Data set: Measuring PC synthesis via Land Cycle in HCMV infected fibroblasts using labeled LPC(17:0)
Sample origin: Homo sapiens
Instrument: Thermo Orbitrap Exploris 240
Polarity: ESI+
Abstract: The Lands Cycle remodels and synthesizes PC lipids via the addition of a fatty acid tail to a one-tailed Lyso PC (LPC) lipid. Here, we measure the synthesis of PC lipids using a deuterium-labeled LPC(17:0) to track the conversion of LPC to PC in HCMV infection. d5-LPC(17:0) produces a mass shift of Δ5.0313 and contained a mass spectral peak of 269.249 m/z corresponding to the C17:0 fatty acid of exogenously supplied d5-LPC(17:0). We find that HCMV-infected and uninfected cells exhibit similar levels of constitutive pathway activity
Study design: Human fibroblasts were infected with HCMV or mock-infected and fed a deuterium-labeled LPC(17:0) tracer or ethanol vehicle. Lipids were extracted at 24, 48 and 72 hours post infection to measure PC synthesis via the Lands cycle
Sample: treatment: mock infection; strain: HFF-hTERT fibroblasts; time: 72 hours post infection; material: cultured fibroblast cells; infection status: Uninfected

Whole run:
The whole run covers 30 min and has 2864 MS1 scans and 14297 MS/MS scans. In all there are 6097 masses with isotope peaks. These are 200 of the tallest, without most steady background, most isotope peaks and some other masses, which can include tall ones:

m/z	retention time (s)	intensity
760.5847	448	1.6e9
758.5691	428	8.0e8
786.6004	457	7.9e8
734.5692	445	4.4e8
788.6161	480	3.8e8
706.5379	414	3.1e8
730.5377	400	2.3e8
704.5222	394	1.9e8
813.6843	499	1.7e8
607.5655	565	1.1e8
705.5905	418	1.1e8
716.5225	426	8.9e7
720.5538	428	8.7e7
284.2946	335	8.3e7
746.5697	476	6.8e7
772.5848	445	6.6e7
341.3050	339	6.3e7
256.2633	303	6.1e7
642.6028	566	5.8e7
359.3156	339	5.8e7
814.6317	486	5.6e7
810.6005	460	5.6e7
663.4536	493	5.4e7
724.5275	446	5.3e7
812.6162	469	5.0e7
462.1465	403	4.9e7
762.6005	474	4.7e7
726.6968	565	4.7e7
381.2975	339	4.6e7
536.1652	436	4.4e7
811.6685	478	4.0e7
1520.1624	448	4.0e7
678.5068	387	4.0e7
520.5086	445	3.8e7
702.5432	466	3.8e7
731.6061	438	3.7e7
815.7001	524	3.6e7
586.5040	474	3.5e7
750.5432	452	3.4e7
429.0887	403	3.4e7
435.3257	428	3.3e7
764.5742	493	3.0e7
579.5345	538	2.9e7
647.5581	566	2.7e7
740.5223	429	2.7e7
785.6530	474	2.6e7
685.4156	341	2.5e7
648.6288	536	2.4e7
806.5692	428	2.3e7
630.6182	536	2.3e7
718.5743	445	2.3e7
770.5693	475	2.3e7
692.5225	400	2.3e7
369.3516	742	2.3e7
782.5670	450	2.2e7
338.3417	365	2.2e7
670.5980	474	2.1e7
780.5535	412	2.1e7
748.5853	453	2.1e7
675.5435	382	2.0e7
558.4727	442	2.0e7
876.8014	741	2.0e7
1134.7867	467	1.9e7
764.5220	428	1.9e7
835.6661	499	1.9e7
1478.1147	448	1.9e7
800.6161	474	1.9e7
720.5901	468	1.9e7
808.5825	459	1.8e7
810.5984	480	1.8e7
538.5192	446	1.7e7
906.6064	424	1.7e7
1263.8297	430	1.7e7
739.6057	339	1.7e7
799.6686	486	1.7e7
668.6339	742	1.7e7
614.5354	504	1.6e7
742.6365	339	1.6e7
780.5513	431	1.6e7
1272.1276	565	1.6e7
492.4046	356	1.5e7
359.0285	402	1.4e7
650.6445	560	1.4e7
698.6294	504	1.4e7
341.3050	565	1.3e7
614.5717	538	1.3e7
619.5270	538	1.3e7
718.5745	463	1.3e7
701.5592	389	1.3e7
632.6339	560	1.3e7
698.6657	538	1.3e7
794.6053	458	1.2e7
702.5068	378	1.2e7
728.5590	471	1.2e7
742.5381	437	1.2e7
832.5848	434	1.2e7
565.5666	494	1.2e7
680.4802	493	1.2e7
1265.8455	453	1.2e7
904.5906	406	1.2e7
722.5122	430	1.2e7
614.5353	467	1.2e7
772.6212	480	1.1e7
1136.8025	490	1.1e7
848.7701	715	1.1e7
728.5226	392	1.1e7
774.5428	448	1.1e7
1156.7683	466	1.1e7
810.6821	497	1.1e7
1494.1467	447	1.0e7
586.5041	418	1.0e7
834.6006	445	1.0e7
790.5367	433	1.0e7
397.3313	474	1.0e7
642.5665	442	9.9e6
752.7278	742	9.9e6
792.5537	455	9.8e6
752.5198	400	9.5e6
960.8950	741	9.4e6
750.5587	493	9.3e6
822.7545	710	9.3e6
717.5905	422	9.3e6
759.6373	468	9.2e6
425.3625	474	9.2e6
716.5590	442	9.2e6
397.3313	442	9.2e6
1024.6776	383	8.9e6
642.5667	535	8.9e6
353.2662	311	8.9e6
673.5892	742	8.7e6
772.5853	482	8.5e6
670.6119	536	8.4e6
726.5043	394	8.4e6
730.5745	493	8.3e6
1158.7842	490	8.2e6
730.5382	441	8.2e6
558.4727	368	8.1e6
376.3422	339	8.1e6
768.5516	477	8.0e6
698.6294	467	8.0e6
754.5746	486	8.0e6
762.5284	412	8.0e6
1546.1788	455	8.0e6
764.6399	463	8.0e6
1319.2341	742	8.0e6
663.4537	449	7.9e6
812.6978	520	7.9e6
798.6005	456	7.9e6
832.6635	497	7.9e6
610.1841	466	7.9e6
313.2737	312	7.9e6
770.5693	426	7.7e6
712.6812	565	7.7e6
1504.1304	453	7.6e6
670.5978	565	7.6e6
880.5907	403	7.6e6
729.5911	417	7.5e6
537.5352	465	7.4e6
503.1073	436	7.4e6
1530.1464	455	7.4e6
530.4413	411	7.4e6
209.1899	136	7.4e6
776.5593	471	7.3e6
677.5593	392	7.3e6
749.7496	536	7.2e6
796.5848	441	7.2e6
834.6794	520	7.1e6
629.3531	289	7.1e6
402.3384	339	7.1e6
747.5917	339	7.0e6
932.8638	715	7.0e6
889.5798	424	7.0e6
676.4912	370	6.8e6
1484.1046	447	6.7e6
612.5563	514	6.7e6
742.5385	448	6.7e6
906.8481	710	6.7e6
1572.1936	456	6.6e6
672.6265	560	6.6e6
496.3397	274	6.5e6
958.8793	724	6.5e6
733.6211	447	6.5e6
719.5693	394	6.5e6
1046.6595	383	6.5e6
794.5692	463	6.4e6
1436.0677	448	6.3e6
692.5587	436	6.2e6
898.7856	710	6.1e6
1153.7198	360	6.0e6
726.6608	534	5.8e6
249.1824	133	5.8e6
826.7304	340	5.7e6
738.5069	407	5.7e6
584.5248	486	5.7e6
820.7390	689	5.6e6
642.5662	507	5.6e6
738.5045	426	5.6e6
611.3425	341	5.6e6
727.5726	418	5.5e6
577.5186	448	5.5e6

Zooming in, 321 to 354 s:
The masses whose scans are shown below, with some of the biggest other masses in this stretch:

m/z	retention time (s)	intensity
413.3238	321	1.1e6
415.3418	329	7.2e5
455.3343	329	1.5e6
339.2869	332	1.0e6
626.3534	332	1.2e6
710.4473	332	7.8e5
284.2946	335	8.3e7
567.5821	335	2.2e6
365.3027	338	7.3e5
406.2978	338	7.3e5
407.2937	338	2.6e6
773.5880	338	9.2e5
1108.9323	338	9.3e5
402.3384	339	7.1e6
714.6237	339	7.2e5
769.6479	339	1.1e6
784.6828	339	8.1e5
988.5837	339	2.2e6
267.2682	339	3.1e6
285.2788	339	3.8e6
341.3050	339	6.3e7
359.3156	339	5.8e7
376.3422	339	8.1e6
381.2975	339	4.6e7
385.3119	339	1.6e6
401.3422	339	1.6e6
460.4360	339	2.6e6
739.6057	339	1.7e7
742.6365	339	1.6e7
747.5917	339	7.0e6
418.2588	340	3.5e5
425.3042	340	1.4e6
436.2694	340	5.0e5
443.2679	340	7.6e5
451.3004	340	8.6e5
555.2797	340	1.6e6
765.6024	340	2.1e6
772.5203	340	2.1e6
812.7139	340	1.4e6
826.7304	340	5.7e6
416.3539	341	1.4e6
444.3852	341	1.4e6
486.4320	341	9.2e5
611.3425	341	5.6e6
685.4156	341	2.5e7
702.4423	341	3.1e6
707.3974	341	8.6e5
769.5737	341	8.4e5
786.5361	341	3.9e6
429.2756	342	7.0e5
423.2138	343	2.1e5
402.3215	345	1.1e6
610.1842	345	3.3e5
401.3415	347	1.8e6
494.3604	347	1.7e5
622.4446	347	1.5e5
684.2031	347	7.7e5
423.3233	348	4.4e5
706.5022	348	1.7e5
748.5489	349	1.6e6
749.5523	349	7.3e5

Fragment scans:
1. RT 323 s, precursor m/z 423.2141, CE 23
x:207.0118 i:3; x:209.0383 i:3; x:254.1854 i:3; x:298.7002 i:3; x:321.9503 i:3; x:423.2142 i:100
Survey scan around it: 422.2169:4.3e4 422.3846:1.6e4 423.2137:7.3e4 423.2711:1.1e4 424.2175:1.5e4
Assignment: Best ion formula, uncertain: C19H36O8P+. May be an in-source fragment.

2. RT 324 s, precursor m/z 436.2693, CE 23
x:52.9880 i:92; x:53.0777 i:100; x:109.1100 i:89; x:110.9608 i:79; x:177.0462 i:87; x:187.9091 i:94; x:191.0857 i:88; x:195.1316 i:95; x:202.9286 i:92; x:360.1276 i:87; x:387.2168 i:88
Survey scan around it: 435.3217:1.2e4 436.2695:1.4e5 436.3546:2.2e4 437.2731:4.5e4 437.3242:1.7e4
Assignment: Best ion formula, uncertain: C24H38NO6+. This scan alone may not settle the call.

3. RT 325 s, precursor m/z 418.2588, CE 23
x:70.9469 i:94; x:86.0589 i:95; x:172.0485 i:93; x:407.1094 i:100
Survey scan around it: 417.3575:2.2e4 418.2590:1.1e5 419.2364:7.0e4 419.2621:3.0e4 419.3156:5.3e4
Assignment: Best ion formula, uncertain: C24H36NO5+. This ion alone may not settle the call. Much of the strong signal is not assigned to this ion.

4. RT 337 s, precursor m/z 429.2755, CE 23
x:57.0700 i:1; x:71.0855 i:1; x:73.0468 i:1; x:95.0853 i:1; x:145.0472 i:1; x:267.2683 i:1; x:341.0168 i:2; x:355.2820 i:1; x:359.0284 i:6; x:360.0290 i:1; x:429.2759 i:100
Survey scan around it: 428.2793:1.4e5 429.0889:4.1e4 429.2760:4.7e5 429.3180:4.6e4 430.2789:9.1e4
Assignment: Reads as siloxane background ion. (p = 0.95)

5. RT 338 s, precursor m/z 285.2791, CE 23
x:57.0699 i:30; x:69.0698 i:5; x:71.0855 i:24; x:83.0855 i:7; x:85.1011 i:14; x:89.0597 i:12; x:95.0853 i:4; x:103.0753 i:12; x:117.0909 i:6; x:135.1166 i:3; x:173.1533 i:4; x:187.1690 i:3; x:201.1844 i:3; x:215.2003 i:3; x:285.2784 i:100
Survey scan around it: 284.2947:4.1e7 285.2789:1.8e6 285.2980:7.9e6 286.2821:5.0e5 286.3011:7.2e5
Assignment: [M+H]+ of C18H36O2; a weak lead is stearic acid, CCCCCCCCCCCCCCCCCC(=O)O or something close to it. (p = 0.51) Class: Fatty Acyls. The spectrum may be mixed.
Peak assignments:
- 57.0699 C4H9+
- 69.0698 C5H9+
- 71.0855 C5H11+
- 83.0855 C6H11+
- 85.1011 C6H13+
- 95.0853 C7H11+
- 103.0753 C5H11O2+
- 117.0909 C6H13O2+
- 135.1166 C10H15+
- 173.1533 C10H21O2+
- 187.1690 C11H23O2+ (loss of C7H14)
- 201.1844 C12H25O2+ (loss of C6H12)
- 215.2003 C13H27O2+ (loss of C5H10)
- 285.2784 precursor

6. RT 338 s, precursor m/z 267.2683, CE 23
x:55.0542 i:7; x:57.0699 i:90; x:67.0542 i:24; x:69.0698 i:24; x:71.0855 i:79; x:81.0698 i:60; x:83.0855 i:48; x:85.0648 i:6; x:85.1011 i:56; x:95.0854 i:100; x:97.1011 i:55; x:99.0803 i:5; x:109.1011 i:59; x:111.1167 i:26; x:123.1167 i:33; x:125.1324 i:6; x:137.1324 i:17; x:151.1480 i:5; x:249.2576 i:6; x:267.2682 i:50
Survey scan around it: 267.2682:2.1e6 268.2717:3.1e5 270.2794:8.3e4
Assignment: Ion formula C18H35O+; adduct and structure open. (p = 1.00). Class: Fatty Acyls.
Peak assignments:
- 55.0542 C4H7+
- 57.0699 C4H9+
- 67.0542 C5H7+
- 69.0698 C5H9+
- 71.0855 C5H11+
- 81.0698 C6H9+
- 83.0855 C6H11+
- 85.0648 C5H9O+
- 85.1011 C6H13+
- 95.0854 C7H11+
- 97.1011 C7H13+
- 99.0803 C6H11O+
- 109.1011 C8H13+
- 111.1167 C8H15+
- 123.1167 C9H15+
- 125.1324 C9H17+
- 137.1324 C10H17+
- 151.1480 C11H19+
- 249.2576 C18H33+ (loss of H2O)
- 267.2682 precursor

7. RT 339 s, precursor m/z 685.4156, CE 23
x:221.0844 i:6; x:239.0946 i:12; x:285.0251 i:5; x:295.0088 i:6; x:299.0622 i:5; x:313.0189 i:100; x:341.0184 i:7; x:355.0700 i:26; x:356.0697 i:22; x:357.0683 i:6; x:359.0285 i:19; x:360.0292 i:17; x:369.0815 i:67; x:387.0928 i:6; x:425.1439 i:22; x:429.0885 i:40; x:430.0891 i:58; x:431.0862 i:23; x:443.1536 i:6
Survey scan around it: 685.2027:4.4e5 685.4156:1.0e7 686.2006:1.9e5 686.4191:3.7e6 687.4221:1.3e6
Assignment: Reads as siloxane background ion. This scan alone may not settle the call. (p = 0.93)

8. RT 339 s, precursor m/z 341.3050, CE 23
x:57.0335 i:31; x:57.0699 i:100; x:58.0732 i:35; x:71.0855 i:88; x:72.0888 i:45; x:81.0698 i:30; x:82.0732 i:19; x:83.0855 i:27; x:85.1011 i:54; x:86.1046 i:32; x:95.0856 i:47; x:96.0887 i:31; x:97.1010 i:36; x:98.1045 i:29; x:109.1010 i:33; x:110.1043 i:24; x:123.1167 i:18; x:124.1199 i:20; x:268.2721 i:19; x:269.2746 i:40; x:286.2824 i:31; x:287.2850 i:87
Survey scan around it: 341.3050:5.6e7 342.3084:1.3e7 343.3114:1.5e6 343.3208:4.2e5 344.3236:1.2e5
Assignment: Ion formula C21H41O3+; adduct and structure open. (p = 0.97).
Peak assignments:
- 57.0335 C3H5O+
- 57.0699 C4H9+
- 71.0855 C5H11+
- 81.0698 C6H9+
- 83.0855 C6H11+
- 85.1011 C6H13+
- 95.0856 C7H11+
- 97.1010 C7H13+
- 109.1010 C8H13+
- 123.1167 C9H15+
Ranked candidates for C21H40O3 [M+H]+:
- Glycidyl stearate, CCCCCCCCCCCCCCCCCC(=O)OCC1CO1 (0.15)
- something else (0.85)

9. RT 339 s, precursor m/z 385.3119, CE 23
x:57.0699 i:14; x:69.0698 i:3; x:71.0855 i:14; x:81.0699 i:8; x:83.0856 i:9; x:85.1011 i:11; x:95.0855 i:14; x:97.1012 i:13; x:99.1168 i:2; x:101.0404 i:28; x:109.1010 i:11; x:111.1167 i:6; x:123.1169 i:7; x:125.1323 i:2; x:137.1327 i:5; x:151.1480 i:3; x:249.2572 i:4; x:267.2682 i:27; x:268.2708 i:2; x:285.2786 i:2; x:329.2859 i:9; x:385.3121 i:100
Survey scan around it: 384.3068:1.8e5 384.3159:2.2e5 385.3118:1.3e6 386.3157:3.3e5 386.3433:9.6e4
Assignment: Unassigned.

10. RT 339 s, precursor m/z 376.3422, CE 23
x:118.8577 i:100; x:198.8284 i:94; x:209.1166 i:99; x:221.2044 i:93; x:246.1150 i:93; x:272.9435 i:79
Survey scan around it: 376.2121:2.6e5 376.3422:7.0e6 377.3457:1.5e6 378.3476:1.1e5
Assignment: Best ion formula, uncertain: C21H46NO4+. This scan alone may not settle the call. Much of the strong signal is not assigned to this ion.

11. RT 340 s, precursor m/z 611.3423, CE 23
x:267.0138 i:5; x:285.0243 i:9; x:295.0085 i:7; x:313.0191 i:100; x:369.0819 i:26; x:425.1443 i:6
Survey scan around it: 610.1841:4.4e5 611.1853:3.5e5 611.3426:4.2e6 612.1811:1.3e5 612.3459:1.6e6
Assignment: Formula C32H50O11 ([M+H]+), rings plus double bonds: 8. No structure assigned.
Peak assignments:
- 267.0138 C11H7O8+
- 285.0243 C11H9O9+
- 295.0085 C12H7O9+
- 313.0191 C12H9O10+
- 369.0819 C16H17O10+
- 425.1443 C20H25O10+

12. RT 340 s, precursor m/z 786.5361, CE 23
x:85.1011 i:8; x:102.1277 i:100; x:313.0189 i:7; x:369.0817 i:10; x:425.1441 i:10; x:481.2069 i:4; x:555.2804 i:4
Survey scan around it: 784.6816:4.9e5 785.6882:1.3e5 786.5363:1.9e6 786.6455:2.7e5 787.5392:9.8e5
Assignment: Unassigned.

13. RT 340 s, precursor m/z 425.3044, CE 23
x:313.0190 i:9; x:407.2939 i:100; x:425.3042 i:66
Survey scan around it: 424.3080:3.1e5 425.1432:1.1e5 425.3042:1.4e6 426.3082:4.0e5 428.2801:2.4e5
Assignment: Best ion formula, uncertain: C28H41O3+. This scan alone may not settle the call. (p = 0.90).
Peak assignments:
- 407.2939 C28H39O2+ (loss of H2O)
- 425.3042 precursor
Ranked candidates for C28H40O3 [M+H]+:
- 9alpha,11alpha-dihydroxyergosta-4,6,8(14),22-tetraen-3-one, CC(C)C(C)C=CC(C)C1CCC2=C3C=CC4=CC(=O)CCC4(C)C3(O)C(O)CC21C (0.12)
- 9alpha,15alpha-dihydroxyergosta-4,6,8(14),22-tetraene-3-one, CC(C)C(C)C=CC(C)C1CC(O)C2=C3C=CC4=CC(=O)CCC4(C)C3(O)CCC21C (0.05)
- something else (0.83)

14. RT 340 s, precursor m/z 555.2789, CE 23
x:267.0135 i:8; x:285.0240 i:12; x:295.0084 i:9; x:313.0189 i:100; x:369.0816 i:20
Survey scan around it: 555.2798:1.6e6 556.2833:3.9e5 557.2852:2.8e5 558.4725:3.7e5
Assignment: Best ion formula, uncertain: C28H43O11+. (p = 0.50).
Peak assignments:
- 267.0135 C11H7O8+
- 285.0240 C11H9O9+
- 295.0084 C12H7O9+
- 313.0189 C12H9O10+
- 369.0816 C16H17O10+

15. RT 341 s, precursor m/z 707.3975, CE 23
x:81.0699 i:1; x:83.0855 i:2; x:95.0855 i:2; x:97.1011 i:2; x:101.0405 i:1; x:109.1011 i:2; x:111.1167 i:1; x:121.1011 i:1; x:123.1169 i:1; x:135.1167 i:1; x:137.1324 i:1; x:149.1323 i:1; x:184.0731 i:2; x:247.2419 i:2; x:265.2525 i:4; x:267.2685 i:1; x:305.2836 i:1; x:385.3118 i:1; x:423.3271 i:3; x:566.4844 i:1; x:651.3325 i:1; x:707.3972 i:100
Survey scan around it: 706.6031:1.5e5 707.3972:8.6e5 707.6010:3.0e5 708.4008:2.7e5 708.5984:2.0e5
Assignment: Unknown.

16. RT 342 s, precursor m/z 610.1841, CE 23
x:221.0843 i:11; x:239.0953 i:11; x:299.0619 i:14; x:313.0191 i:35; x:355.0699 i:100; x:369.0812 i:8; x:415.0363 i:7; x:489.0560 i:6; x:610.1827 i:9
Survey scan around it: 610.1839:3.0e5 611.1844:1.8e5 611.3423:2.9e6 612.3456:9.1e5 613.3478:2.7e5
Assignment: Reads as siloxane background ion. (p = 0.95)

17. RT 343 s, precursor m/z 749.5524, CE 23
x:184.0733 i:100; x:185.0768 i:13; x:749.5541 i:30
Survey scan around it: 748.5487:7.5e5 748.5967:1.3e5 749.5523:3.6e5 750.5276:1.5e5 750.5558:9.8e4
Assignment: Likely the lipid PS O-34:1 (C40H78NO9P, [M+H]+). What was isolated is the M+1 isotope of that ion. (p = 0.76)

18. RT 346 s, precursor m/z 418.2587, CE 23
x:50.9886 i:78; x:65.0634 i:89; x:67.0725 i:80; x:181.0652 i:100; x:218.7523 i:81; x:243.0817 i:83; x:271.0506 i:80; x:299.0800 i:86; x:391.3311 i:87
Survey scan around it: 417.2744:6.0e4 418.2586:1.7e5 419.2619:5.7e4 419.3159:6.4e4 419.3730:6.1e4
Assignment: Best ion formula, uncertain: C24H36NO5+. Much of the strong signal is not assigned to this ion.

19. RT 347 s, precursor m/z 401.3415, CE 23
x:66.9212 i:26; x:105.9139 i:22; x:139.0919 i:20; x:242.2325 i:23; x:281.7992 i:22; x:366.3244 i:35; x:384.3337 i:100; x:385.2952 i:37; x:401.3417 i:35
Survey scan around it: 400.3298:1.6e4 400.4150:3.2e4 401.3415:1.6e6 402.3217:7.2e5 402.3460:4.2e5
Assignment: Ion formula C27H45O2+; adduct and structure open. This scan alone may not settle the call. Much of the strong signal is not assigned to this ion.

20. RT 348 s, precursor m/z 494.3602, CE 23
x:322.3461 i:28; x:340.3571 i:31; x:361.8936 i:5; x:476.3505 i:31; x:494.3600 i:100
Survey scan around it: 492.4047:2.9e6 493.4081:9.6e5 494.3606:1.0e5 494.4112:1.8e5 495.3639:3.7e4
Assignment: Best ion formula, uncertain: C25H53NO6P+. (p = 0.74) Class: Glycerophospholipids. The spectrum may be mixed.
Peak assignments:
- 322.3461 C22H44N+
- 340.3571 C22H46NO+
- 476.3505 C25H51NO5P+ (loss of H2O)
- 494.3600 precursor

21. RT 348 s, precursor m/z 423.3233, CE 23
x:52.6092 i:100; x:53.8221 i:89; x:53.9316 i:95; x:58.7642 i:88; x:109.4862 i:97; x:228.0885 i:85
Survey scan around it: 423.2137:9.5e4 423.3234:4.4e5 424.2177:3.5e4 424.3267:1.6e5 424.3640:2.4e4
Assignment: Best ion formula, uncertain: C27H44NaO2+. This ion alone may not settle the call. Much of the strong signal is not assigned to this ion.

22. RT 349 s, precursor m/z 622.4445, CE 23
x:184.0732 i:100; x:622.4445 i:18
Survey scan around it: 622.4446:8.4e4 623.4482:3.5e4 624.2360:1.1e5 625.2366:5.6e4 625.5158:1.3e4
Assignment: Fragments are those of a phosphatidylcholine. Mass fits PC 24:0, C32H64NO8P, as [M+H]+. Only the total of carbons and double bonds is known.
Peak assignments:
- 184.0732 C5H15NO4P+
- 622.4445 precursor

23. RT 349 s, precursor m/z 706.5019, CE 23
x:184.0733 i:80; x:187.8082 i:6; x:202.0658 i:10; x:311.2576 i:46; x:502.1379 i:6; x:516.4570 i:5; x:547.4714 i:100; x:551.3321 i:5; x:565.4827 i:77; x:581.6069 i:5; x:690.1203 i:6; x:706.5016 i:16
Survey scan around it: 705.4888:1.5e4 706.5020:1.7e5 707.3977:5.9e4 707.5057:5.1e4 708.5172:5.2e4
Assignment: Best ion formula, uncertain: C37H73NO9P+. (p = 0.81). Class: Glycerophospholipids.
Peak assignments:
- 184.0733 C5H15NO4P+
- 202.0658 C15H8N+
- 311.2576 C19H35O3+
- 547.4714 C35H63O4+
- 565.4827 C35H65O5+
- 706.5016 precursor

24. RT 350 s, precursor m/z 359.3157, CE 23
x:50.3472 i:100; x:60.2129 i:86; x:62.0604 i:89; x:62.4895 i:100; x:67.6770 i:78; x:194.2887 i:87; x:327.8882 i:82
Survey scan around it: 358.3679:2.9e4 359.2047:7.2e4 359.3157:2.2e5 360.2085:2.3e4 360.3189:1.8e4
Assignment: Ion formula C21H43O4+; adduct and structure open. This ion alone may not settle the call. Much of the strong signal is not assigned to this ion.

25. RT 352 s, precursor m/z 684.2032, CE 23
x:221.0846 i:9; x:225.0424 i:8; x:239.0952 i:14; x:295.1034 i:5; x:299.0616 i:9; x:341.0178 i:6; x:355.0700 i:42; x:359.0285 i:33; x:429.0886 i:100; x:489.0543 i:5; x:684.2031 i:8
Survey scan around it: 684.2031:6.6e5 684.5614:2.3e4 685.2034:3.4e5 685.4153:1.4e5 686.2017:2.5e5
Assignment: Reads as siloxane background ion. (p = 0.95)

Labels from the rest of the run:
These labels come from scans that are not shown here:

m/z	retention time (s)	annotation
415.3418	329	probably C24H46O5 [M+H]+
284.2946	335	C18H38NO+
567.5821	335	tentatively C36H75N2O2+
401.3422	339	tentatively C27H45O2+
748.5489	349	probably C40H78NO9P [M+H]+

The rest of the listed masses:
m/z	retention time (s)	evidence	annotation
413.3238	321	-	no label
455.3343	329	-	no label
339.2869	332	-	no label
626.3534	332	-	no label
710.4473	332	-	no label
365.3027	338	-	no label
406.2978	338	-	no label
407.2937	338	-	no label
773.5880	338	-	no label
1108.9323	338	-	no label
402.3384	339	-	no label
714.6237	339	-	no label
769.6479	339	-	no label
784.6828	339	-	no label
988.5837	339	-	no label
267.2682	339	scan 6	C18H35O+
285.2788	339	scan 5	tentatively stearic acid or an isomer, C18H36O2 [M+H]+ (the spectrum may be mixed)
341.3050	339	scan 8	C21H41O3+
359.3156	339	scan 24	probably C21H43O4+ (the spectrum may be mixed), which with 381.2975 and 739.6057 fits [M+H]+ of C21H42O4
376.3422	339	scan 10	tentatively C21H46NO4+ (the spectrum may be mixed)
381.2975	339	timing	probably [M+Na]+ of the molecule that gives 359.3156 (C21H42O4)
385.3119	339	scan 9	no label
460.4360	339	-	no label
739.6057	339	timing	probably [2M+Na]+ of the molecule that gives 359.3156 (C21H42O4)
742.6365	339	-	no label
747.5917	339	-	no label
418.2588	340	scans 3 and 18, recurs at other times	tentatively C24H36NO5+ (the spectrum may be mixed) (perhaps background, or a peak's tail)
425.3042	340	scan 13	tentatively C28H41O3+
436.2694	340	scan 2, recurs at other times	tentatively C24H38NO6+ (perhaps background, or a peak's tail)
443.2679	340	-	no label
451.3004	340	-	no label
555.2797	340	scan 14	tentatively C28H43O11+
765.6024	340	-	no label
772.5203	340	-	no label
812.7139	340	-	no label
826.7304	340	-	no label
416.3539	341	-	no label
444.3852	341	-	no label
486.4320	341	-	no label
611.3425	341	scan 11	probably C32H50O11 [M+H]+
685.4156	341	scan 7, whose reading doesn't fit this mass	no label
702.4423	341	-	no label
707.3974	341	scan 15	no label
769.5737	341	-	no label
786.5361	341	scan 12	no label
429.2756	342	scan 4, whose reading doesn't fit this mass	no label
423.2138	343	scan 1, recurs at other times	tentatively C19H36O8P+ (perhaps background, or a peak's tail)
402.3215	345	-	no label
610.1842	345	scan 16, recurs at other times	probably a siloxane background ion (perhaps background, or a peak's tail)
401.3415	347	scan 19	probably C27H45O2+ (the spectrum may be mixed)
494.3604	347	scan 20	tentatively C25H53NO6P+ (the spectrum may be mixed)
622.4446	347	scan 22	PC 24:0, C32H64NO8P [M+H]+
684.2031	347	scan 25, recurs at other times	probably a siloxane background ion (perhaps background, or a peak's tail)
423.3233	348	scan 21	tentatively C27H44NaO2+ (the spectrum may be mixed)
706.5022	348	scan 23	tentatively C37H73NO9P+
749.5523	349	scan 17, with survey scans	probably an isotope peak of 748.5489

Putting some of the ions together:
- At 339 s, 3 masses probably come from one molecule, C21H42O4: 359.3156 [M+H]+, 381.2975 [M+Na]+ and 739.6057 [2M+Na]+.